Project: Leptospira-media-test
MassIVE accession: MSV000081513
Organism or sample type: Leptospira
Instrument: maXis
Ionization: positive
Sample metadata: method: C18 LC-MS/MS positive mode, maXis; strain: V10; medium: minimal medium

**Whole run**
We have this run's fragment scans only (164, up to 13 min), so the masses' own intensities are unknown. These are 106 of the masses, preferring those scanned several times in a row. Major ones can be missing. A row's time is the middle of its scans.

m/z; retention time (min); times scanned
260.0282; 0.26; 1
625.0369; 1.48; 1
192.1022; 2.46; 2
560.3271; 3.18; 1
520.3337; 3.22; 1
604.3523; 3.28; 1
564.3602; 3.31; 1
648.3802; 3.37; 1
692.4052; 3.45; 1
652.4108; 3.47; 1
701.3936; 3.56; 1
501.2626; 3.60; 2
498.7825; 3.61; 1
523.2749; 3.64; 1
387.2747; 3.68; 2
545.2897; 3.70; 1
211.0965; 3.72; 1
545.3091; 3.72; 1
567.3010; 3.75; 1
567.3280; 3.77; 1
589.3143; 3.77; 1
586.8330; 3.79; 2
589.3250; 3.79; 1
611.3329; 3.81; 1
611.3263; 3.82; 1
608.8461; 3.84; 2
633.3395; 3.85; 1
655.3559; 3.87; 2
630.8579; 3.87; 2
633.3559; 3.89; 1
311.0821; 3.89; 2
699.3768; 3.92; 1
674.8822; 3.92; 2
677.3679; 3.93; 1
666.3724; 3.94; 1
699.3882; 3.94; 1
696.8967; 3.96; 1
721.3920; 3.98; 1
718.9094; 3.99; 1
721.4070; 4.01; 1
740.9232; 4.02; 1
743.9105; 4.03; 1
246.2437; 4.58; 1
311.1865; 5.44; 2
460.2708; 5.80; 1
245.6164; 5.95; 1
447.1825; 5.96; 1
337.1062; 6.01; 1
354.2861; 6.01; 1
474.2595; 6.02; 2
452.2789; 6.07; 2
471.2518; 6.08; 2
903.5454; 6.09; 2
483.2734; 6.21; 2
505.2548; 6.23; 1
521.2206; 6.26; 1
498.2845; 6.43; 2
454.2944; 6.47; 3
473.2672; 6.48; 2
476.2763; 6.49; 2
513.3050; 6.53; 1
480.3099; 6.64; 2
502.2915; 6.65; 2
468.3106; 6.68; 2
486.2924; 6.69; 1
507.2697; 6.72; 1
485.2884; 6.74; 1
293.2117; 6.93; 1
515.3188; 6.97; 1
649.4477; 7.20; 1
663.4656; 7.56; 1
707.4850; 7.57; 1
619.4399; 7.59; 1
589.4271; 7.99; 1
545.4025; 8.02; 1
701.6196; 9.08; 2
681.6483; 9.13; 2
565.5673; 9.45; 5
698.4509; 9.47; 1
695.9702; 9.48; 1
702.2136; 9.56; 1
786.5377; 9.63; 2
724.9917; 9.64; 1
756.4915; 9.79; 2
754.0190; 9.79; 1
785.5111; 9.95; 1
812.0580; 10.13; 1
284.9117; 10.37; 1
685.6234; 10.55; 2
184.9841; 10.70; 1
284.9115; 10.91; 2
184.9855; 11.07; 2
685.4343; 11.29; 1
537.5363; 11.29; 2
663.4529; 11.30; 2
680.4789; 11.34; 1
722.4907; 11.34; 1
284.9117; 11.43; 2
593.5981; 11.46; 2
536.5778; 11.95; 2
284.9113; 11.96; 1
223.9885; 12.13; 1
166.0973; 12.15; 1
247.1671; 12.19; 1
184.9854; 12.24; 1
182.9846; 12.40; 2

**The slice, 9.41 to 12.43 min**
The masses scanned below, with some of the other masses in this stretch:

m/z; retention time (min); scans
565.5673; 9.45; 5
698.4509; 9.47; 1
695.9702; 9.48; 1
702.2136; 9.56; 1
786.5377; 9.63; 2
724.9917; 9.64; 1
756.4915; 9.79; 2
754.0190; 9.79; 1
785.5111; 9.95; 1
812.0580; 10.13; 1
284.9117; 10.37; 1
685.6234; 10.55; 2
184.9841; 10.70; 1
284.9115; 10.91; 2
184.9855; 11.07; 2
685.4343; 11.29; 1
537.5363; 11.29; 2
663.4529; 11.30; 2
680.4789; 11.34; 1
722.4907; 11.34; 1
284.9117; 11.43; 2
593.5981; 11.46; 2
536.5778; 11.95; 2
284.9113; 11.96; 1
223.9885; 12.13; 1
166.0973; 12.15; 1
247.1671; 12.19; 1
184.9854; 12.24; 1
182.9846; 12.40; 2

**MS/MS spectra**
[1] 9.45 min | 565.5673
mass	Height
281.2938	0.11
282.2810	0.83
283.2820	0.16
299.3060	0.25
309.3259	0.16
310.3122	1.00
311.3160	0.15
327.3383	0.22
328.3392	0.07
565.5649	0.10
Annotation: Likely N-[2-(hexadecanoylamino)ethyl]octadecanamide, CCCCCCCCCCCCCCCCCC(=O)NCCNC(=O)CCCCCCCCCCCCCCC or a close isomer (C36H72N2O2, [M+H]+). Likely class: Fatty Acyls.
Peaks: 565.5649: C36H73N2O2+ precursor; 327.3383: C20H43N2O+; 310.3122: C20H40NO+; 309.3259: C20H41N2+; 299.3060: C18H39N2O+; 281.2938: C18H37N2+

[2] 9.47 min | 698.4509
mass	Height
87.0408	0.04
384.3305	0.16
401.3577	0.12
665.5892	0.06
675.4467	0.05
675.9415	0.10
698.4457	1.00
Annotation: Likely siloxane background ion. A better scan would help confirm this.

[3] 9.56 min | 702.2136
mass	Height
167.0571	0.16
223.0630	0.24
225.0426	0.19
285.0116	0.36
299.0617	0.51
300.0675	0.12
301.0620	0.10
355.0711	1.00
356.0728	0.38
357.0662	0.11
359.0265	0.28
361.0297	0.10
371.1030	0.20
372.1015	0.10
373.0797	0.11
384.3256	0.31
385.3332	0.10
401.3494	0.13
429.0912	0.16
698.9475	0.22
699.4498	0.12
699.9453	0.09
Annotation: Likely siloxane background ion.

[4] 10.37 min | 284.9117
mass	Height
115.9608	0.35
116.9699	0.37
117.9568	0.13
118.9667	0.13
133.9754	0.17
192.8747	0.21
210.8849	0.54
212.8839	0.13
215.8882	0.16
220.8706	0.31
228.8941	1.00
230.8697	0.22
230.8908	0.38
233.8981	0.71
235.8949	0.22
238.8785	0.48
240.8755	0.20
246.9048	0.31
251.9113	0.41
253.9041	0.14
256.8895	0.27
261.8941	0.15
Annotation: Likely inorganic or metal-containing ion.

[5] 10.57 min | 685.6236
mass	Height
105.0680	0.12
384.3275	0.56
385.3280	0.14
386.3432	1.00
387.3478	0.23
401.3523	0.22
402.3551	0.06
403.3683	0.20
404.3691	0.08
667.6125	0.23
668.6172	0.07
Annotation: Best ion formula, uncertain: C44H81N2O3+.
Peaks: 667.6125: C44H79N2O2+ (loss of H2O); 403.3683: C26H47N2O+; 401.3523: C26H45N2O+; 386.3432: C26H44NO+; 384.3275: C26H42NO+
Candidates for C44H80N2O3 [M+H]+, with the chance of each: CCCCCCCCCCCCCCCCCC(=O)NCc1cccc(CNC(=O)CCCCCCCCCCC(O)CCCCCC)c1: 26%; none of these: 74%

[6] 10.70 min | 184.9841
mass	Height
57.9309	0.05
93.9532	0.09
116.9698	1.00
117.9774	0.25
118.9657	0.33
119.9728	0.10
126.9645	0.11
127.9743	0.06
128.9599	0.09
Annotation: Likely inorganic or metal-containing ion.

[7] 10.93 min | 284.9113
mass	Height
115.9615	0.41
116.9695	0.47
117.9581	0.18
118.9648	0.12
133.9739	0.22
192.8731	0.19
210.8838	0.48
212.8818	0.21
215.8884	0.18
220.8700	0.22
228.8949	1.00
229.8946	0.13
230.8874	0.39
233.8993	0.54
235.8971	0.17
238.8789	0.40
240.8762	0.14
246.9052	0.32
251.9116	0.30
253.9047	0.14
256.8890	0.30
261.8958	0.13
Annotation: Likely inorganic or metal-containing ion.

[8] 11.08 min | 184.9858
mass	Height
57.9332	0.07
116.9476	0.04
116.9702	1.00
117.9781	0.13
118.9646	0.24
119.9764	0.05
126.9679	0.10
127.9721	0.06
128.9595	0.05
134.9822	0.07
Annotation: Likely inorganic or metal-containing ion.

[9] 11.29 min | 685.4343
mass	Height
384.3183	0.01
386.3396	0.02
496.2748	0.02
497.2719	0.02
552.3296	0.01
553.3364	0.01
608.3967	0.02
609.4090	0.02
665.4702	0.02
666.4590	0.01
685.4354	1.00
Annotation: Best ion formula, uncertain: C42H63NaO4P+. This ion alone may not settle the call.

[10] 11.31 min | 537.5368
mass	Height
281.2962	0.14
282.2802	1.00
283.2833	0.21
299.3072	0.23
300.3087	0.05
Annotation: Tentatively N-[2-(hexadecanoylamino)ethyl]hexadecanamide, CCCCCCCCCCCCCCCC(=O)NCCNC(=O)CCCCCCCCCCCCCCC or a related isomer (C34H68N2O2, [M+H]+). Likely class: Fatty Acyls.
Peaks: 299.3072: C18H39N2O+; 282.2802: C18H36NO+; 281.2962: C18H37N2+

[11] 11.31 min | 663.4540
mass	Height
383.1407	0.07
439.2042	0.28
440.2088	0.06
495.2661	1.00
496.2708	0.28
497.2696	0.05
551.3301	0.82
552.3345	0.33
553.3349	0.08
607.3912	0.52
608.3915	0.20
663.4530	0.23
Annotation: [M+H]+, C42H63O4P, O(c1ccc(C(C)(C)C)cc1C(C)(C)C)P(=O)(Oc1ccc(C(C)(C)C)cc1C(C)(C)C)Oc1ccc(C(C)(C)C)cc1C(C)(C)C, Tris(2,4-di-tert-butylphenyl)phosphate [level 2] Regioisomers cannot be ruled out by MS2. (Organic phosphoric acids and derivatives).
Peaks: 663.4530: C42H64O4P+ precursor; 607.3912: C38H56O4P+ (loss of C4H8); 551.3301: C34H48O4P+; 495.2661: C30H40O4P+; 439.2042: C26H32O4P+; 383.1407: C22H24O4P+

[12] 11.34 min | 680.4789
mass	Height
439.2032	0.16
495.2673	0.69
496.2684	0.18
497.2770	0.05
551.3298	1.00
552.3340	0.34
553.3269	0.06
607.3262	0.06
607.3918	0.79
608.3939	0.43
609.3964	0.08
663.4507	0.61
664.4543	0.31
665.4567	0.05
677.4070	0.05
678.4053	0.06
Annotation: Elutes with scan 11, and the two masses fit one molecule, C42H63O4P, as [M+H]+ there and [M+NH4]+ here. [M+NH4]+ of C42H63O4P, probably Tris(2,4-di-tert-butylphenyl)phosphate, CC(C)(C)c1ccc(OP(=O)(Oc2ccc(C(C)(C)C)cc2C(C)(C)C)Oc2ccc(C(C)(C)C)cc2C(C)(C)C)c(C(C)(C)C)c1. Likely class: Organic phosphoric acids and derivatives.
Peaks: 663.4507: C42H64O4P+ (loss of NH3); 607.3918: C38H56O4P+ (loss of C4H11N); 551.3298: C34H48O4P+; 495.2673: C30H40O4P+; 439.2032: C26H32O4P+
Candidates for C42H63O4P [M+NH4]+, with the chance of each: Tris(2,4-di-tert-butylphenyl)phosphate, CC(C)(C)c1ccc(OP(=O)(Oc2ccc(C(C)(C)C)cc2C(C)(C)C)Oc2ccc(C(C)(C)C)cc2C(C)(C)C)c(C(C)(C)C)c1: 80%; none of these: 20%

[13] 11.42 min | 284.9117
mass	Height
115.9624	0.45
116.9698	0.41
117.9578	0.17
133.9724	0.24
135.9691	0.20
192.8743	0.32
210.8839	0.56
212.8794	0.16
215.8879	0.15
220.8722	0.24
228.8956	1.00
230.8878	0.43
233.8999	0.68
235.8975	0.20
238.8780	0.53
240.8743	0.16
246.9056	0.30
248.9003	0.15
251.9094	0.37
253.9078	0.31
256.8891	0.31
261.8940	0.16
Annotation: Likely inorganic or metal-containing ion.

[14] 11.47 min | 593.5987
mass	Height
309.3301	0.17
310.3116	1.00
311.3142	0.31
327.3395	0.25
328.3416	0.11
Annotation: Best ion formula, uncertain: C38H77N2O2+. The call may need more than this one scan.
Peaks: 310.3116: C20H40NO+
Candidates for C38H76N2O2 [M+H]+, with the chance of each: CCCCCCCCCCCCCCCCCC(=O)NCCNC(=O)CCCCCCCCCCCCCCCCC: 52%; N-(2-aminoethyl)-N-octadecanoyloctadecanamide, CCCCCCCCCCCCCCCCCC(=O)N(CCN)C(=O)CCCCCCCCCCCCCCCCC: 3%; none of these: 45%

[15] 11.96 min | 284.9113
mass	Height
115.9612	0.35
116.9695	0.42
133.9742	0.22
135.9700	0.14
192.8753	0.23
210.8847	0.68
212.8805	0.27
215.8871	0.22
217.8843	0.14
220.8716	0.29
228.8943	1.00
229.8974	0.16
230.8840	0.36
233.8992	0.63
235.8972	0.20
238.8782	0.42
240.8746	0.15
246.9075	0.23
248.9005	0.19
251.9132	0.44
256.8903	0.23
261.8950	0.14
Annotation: Likely inorganic or metal-containing ion.

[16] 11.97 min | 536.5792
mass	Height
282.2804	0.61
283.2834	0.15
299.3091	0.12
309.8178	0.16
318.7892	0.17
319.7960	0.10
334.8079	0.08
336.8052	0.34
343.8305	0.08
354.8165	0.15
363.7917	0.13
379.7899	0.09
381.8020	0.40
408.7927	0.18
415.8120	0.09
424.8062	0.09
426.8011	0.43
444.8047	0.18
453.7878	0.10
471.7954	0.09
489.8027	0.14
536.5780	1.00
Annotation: Likely inorganic or metal-containing ion.

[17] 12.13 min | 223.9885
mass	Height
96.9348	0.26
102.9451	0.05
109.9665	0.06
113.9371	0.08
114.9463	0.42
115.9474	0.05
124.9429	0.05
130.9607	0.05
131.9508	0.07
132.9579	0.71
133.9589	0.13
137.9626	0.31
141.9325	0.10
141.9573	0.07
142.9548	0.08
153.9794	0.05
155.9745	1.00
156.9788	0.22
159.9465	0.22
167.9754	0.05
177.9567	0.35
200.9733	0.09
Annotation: Likely inorganic or metal-containing ion.

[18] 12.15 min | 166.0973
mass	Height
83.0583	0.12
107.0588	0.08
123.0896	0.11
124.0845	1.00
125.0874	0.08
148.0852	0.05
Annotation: Best ion formula, uncertain: C8H12N3O+. A better scan would help confirm this. Some main peaks are unassigned, so the spectrum may be mixed.

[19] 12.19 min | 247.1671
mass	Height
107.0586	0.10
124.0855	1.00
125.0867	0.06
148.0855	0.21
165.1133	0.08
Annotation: Best ion formula, uncertain: C12H19N6+. The call may need more than this one scan.

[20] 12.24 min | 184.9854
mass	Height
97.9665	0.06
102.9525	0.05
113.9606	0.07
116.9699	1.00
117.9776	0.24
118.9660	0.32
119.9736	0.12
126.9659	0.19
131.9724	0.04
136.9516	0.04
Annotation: Likely inorganic or metal-containing ion.

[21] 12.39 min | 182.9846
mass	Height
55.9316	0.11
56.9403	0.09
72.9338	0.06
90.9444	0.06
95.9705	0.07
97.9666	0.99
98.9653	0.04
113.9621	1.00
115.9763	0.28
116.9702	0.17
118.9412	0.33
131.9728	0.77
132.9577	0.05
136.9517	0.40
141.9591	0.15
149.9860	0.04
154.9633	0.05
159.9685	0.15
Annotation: Likely inorganic or metal-containing ion.

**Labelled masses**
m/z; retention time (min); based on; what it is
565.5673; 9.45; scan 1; likely N-[2-(hexadecanoylamino)ethyl]octadecanamide or an isomer, C36H72N2O2 [M+H]+, usually a lab contaminant
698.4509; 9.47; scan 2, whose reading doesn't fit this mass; unlabelled
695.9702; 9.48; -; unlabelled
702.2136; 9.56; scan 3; probably a siloxane background ion
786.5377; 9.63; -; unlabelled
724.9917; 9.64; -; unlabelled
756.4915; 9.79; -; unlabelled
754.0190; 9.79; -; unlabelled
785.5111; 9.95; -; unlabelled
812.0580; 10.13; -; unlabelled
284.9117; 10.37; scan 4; probably an inorganic or metal-containing ion
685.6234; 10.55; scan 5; tentatively C44H81N2O3+
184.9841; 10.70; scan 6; probably an inorganic or metal-containing ion
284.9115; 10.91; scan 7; probably an inorganic or metal-containing ion
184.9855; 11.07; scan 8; probably an inorganic or metal-containing ion
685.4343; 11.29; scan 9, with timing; probably [M+Na]+ of the molecule that gives 663.4529 (putatively Tris(2,4-di-tert-butylphenyl)phosphate), usually a lab contaminant
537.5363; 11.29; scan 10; tentatively N-[2-(hexadecanoylamino)ethyl]hexadecanamide or an isomer, C34H68N2O2 [M+H]+, usually a lab contaminant
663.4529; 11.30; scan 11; putatively Tris(2,4-di-tert-butylphenyl)phosphate, C42H63O4P [M+H]+, usually a lab contaminant
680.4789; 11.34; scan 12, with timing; probably [M+NH4]+ of the molecule that gives 663.4529 (putatively Tris(2,4-di-tert-butylphenyl)phosphate), usually a lab contaminant
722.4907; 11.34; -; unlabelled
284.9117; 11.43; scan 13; probably an inorganic or metal-containing ion
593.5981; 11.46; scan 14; tentatively C38H77N2O2+
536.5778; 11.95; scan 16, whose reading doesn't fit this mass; unlabelled
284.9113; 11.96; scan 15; probably an inorganic or metal-containing ion
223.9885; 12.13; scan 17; probably an inorganic or metal-containing ion
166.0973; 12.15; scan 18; tentatively C8H12N3O+ (the spectrum may be mixed)
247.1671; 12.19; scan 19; tentatively C12H19N6+
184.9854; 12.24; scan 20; probably an inorganic or metal-containing ion
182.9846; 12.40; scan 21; probably an inorganic or metal-containing ion

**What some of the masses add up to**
- At 11.30 min, 3 masses probably come from one molecule, putatively Tris(2,4-di-tert-butylphenyl)phosphate (C42H63O4P), usually a lab contaminant: 663.4529 [M+H]+, 685.4343 [M+Na]+ and 680.4789 [M+NH4]+.